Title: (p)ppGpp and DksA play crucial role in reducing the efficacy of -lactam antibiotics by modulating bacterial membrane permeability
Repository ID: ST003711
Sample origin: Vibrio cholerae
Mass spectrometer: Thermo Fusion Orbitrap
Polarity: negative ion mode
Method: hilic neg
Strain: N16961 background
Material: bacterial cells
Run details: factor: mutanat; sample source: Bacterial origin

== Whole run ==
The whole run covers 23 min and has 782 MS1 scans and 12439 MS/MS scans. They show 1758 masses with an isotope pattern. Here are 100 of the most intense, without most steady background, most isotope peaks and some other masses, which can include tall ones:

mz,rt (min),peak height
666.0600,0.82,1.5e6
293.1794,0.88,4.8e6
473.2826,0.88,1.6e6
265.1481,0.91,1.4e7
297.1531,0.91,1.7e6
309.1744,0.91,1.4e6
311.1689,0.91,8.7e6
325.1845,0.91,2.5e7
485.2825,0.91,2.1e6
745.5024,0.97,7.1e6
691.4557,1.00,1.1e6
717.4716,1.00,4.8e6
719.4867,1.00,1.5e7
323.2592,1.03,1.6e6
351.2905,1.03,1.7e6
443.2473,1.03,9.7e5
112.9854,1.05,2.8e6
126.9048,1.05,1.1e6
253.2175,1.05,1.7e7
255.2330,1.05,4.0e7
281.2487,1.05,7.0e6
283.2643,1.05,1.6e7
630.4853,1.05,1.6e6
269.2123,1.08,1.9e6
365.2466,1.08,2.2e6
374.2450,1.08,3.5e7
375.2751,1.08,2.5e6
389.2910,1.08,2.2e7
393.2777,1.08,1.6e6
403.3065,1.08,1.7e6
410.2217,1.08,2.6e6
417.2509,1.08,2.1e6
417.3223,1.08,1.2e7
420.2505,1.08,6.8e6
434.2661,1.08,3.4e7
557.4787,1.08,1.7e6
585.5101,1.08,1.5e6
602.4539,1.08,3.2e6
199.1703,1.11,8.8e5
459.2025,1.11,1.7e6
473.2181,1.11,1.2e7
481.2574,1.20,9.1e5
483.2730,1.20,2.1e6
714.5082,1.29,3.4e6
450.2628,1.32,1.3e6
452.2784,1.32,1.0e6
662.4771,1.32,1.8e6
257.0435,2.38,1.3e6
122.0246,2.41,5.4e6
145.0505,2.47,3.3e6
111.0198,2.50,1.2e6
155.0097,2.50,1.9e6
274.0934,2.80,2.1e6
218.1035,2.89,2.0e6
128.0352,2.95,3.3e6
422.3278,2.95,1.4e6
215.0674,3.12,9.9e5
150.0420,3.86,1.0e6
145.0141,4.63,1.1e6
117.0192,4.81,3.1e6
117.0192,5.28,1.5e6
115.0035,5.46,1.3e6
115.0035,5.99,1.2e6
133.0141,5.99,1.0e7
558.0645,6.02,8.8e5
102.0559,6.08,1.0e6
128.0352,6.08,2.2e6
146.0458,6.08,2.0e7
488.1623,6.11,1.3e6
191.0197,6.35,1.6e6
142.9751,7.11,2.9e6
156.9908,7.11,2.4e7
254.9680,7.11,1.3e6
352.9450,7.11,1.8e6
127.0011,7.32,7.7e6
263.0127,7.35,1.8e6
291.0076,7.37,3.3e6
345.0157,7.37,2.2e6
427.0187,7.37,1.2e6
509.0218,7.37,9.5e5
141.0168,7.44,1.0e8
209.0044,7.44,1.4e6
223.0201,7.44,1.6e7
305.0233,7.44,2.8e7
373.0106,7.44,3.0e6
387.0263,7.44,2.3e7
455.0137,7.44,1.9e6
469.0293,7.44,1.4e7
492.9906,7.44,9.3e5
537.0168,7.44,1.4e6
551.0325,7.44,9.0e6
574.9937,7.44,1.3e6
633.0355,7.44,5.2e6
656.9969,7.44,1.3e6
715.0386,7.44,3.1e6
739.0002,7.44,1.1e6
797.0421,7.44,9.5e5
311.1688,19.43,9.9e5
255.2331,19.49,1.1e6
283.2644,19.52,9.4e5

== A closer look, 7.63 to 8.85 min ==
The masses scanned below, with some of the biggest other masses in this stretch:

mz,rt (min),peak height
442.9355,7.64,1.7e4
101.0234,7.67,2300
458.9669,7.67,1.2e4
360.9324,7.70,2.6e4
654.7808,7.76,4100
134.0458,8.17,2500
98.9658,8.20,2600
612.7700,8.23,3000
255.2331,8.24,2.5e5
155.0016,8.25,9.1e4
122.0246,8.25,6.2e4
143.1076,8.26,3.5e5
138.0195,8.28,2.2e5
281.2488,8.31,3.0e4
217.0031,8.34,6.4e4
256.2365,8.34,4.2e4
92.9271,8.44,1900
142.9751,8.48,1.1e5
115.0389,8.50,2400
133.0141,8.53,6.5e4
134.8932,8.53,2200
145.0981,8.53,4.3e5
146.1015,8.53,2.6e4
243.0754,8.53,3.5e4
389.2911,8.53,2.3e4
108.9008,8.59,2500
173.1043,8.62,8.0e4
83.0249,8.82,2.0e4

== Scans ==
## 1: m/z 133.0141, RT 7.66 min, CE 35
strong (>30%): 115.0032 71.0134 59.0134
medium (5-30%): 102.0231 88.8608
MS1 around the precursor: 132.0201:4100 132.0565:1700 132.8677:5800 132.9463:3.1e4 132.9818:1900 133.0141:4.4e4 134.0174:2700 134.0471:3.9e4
The ion is C4H5O5-. Confidence 1.00.
Annotated peaks:
- 115.0032 = C4H3O4-
- 71.0134 = C3H3O2-
- 59.0134 = C2H3O2-

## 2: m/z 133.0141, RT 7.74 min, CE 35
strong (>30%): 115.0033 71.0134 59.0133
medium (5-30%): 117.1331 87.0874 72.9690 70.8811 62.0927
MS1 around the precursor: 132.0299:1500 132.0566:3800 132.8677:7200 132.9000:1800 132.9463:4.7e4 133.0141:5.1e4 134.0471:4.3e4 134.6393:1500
The ion is C4H5O5-. Confidence 1.00.
Annotated peaks:
- 115.0033 = C4H3O4-
- 71.0134 = C3H3O2-
- 59.0133 = C2H3O2-

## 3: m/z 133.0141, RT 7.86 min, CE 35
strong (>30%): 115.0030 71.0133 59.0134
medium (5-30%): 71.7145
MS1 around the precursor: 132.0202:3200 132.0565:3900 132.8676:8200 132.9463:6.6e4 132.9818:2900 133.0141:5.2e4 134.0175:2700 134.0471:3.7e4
The ion is C4H5O5-. Confidence 1.00. The spectrum may be mixed.
Annotated peaks:
- 115.0030 = C4H3O4-
- 71.0133 = C3H3O2-
- 59.0134 = C2H3O2-

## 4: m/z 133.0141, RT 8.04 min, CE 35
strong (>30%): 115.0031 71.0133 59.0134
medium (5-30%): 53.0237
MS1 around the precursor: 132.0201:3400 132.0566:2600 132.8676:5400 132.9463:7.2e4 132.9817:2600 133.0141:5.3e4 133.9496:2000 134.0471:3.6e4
The ion is C4H5O5-. Confidence 1.00.
Annotated peaks:
- 115.0031 = C4H3O4-
- 71.0133 = C3H3O2-
- 59.0134 = C2H3O2-

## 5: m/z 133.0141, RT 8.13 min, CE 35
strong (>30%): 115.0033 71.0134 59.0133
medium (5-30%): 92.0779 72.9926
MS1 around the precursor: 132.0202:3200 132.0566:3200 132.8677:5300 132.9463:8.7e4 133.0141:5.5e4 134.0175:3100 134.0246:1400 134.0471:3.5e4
The ion is C4H5O5-. Confidence 1.00.
Annotated peaks:
- 115.0033 = C4H3O4-
- 72.9926 = C2HO3-
- 71.0134 = C3H3O2-
- 59.0133 = C2H3O2-

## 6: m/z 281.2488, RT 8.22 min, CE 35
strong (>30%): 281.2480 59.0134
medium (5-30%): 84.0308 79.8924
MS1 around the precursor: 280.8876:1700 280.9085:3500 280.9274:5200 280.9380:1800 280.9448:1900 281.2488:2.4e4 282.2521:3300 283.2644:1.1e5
Ion C18H33O2-, likely [M-H]- of C18H34O2; structure open. Confidence 0.70.
Structure candidates for C18H34O2 [M-H]-, most likely first:
- 11E-Hexadecenyl acetate, CCCCC=CCCCCCCCCCCOC(C)=O: 9%
- 7-Hexadecenyl acetate, CCCCCCCCC=CCCCCCCOC(C)=O: 6%
- 9E-hexadecenyl acetate, CCCCCCC=CCCCCCCCCOC(C)=O: 3%
- not listed: 82%
Annotated peaks:
- 281.2480 = precursor
- 59.0134 = C2H3O2-

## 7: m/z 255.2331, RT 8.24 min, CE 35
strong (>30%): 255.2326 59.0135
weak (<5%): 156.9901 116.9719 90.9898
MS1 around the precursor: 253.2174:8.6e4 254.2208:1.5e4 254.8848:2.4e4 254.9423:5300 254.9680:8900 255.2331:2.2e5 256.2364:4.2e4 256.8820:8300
Ion C16H31O2-, likely [M-H]- of C16H32O2; structure open. Confidence 0.79.
Structure candidates for C16H32O2 [M-H]-, most likely first:
- Palmitic acid, CCCCCCCCCCCCCCCC(=O)O: 35%
- Tetradecyl acetate, CCCCCCCCCCCCCCOC(C)=O: 11%
- not listed: 54%
Annotated peaks:
- 255.2326 = precursor
- 59.0135 = C2H3O2-

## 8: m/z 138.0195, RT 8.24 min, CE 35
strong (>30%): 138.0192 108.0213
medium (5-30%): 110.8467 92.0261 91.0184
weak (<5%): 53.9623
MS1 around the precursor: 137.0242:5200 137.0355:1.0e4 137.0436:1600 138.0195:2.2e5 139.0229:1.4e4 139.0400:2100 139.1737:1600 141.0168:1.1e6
Ion C6H4NO3-, likely [M-H]- of C6H5NO3; structure open.

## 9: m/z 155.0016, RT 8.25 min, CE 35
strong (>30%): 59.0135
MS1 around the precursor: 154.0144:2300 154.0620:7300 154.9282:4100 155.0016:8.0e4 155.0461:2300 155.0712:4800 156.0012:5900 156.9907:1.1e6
Ion formula probably C3H7O5S-. The call may need more than this one scan. Confidence 0.78.
Structure candidates for C3H8O5S [M-H]-, most likely first:
- LLQ, O=S(=O)(O)CC(O)CO: 45%
- 2,2-dihydroxypropane-1-sulfonic acid, CC(O)(O)CS(=O)(=O)O: 3%
- not listed: 52%
Annotated peaks:
- 59.0135 = C2H3O2-

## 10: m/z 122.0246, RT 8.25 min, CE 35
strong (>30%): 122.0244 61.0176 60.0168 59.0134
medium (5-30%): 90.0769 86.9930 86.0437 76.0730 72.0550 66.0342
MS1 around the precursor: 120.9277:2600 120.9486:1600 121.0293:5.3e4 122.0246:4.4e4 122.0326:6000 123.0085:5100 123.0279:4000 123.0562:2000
Ion formula probably C6H4NO2-. This scan alone may not settle the call.

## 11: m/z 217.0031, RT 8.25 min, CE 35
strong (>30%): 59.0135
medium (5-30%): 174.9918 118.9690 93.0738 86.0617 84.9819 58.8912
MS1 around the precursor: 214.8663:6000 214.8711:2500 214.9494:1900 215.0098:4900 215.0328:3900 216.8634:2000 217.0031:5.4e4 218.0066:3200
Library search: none. Candidate ion formulas, none certain: C4H11O6P2- 0.08. Losses from the precursor: C2H2O to 174.9918.

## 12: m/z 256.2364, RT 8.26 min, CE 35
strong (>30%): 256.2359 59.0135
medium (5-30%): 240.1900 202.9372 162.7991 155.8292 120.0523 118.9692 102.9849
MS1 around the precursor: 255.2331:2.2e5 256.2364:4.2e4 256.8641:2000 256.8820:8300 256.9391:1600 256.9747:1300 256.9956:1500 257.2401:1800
Ion C16H31O2-, likely [M-H]- of C16H32O2; structure open. The selected precursor is its M+1 isotope peak. Confidence 0.74.

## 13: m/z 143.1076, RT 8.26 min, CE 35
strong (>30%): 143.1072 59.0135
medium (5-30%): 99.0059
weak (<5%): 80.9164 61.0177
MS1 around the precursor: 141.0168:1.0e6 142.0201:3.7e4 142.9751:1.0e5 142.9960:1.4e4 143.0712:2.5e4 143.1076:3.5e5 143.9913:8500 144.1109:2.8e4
Ion C8H15O2-, likely [M-H]- of C8H16O2; structure open. Confidence 0.79.
Structure candidates for C8H16O2 [M-H]-, most likely first:
- octanoate, CCCCCCCC(=O)O: 33%
- Hexyl acetate, CCCCCCOC(C)=O: 4%
- not listed: 63%
Annotated peaks:
- 143.1072 = precursor
- 59.0135 = C2H3O2-

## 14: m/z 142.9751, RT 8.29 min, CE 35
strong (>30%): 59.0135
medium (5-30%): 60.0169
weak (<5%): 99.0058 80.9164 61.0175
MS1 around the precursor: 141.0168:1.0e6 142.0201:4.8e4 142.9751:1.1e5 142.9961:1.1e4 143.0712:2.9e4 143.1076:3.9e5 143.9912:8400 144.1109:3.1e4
Ion formula probably C2H4ClO5-. Another ion of the same compound would help confirm this. Confidence 0.71. The spectrum may be mixed.

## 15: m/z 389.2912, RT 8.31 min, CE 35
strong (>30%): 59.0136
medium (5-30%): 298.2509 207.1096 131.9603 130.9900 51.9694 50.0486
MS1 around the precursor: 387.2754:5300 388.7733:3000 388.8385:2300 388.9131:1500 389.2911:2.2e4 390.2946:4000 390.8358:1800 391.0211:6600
Ion formula probably C21H41O6-. Confidence 0.69.
Annotated peaks:
- 59.0136 = C2H3O2-

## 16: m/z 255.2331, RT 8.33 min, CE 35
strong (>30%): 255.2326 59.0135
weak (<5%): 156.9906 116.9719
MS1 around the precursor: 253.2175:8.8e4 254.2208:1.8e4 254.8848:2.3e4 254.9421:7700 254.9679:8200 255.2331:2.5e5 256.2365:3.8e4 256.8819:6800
Ion C16H31O2-, likely [M-H]- of C16H32O2; structure open. This scan alone may not settle the call. Confidence 0.87.
Structure candidates for C16H32O2 [M-H]-, most likely first:
- Tetradecyl acetate, CCCCCCCCCCCCCCOC(C)=O: 12%
- tetradecan-2-yl acetate, CCCCCCCCCCCCC(C)OC(C)=O: 3%
- not listed: 85%
Annotated peaks:
- 255.2326 = precursor
- 59.0135 = C2H3O2-

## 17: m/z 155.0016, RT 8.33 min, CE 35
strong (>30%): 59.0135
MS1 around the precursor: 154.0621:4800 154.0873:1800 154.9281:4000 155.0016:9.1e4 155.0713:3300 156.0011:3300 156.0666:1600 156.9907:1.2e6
Ion formula probably C3H7O5S-. The call may need more than this one scan. Confidence 0.80.
Structure candidates for C3H8O5S [M-H]-, most likely first:
- LLQ, O=S(=O)(O)CC(O)CO: 45%
- 2,2-dihydroxypropane-1-sulfonic acid, CC(O)(O)CS(=O)(=O)O: 3%
- not listed: 52%
Annotated peaks:
- 59.0135 = C2H3O2-

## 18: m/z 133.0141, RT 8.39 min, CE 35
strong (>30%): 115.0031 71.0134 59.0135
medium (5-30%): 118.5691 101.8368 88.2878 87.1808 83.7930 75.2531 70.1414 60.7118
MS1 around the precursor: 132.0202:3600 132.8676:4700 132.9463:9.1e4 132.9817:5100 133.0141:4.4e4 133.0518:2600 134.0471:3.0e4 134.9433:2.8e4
The ion is C4H5O5-. Confidence 1.00. The spectrum may be mixed.
Annotated peaks:
- 115.0031 = C4H3O4-
- 71.0134 = C3H3O2-
- 59.0135 = C2H3O2-

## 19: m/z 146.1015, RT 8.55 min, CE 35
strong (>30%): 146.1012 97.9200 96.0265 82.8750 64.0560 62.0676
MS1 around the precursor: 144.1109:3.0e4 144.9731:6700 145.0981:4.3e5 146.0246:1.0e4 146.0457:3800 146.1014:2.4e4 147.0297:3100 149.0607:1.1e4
Ion formula probably C6H13N2O2-. The selected precursor is its M+1 isotope peak.

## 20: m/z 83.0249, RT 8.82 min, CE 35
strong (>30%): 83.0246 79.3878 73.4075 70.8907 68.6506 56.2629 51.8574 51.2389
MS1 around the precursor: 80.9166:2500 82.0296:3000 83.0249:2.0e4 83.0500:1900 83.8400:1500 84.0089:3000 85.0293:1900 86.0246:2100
Ion formula probably C3H3N2O-. This scan alone may not settle the call. Much of the strong signal is not assigned to this ion.

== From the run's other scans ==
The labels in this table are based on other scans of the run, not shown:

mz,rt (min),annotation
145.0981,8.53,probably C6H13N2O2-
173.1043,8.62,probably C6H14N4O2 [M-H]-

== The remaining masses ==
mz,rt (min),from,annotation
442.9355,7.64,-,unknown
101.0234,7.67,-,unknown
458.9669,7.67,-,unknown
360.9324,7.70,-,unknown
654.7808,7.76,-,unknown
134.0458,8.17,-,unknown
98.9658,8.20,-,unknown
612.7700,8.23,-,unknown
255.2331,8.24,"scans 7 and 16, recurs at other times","probably C16H32O2 [M-H]- (perhaps background, or a peak's tail)"
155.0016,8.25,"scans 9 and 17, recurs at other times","tentatively C3H7O5S- (perhaps background, or a peak's tail)"
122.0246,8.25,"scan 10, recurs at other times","tentatively C6H4NO2- (perhaps background, or a peak's tail)"
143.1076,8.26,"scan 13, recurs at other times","probably C8H16O2 [M-H]- (perhaps background, or a peak's tail)"
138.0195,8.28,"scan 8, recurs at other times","probably C6H5NO3 [M-H]- (perhaps background, or a peak's tail)"
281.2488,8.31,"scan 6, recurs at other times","probably C18H34O2 [M-H]- (perhaps background, or a peak's tail)"
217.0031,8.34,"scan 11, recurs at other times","unknown (perhaps background, or a peak's tail)"
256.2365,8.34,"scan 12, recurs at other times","perhaps an isotope peak of C16H31O2- (perhaps background, or a peak's tail)"
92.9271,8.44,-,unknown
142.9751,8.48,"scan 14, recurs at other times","tentatively C2H4ClO5- (the spectrum may be mixed) (perhaps background, or a peak's tail)"
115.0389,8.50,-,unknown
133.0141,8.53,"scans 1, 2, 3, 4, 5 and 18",C4H5O5-
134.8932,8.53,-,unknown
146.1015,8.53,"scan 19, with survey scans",probably an isotope peak of 145.0981
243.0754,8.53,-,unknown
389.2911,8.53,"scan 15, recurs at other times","tentatively C21H41O6- (perhaps background, or a peak's tail)"
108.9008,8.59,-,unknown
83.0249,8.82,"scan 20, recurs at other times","tentatively C3H3N2O- (the spectrum may be mixed) (perhaps background, or a peak's tail)"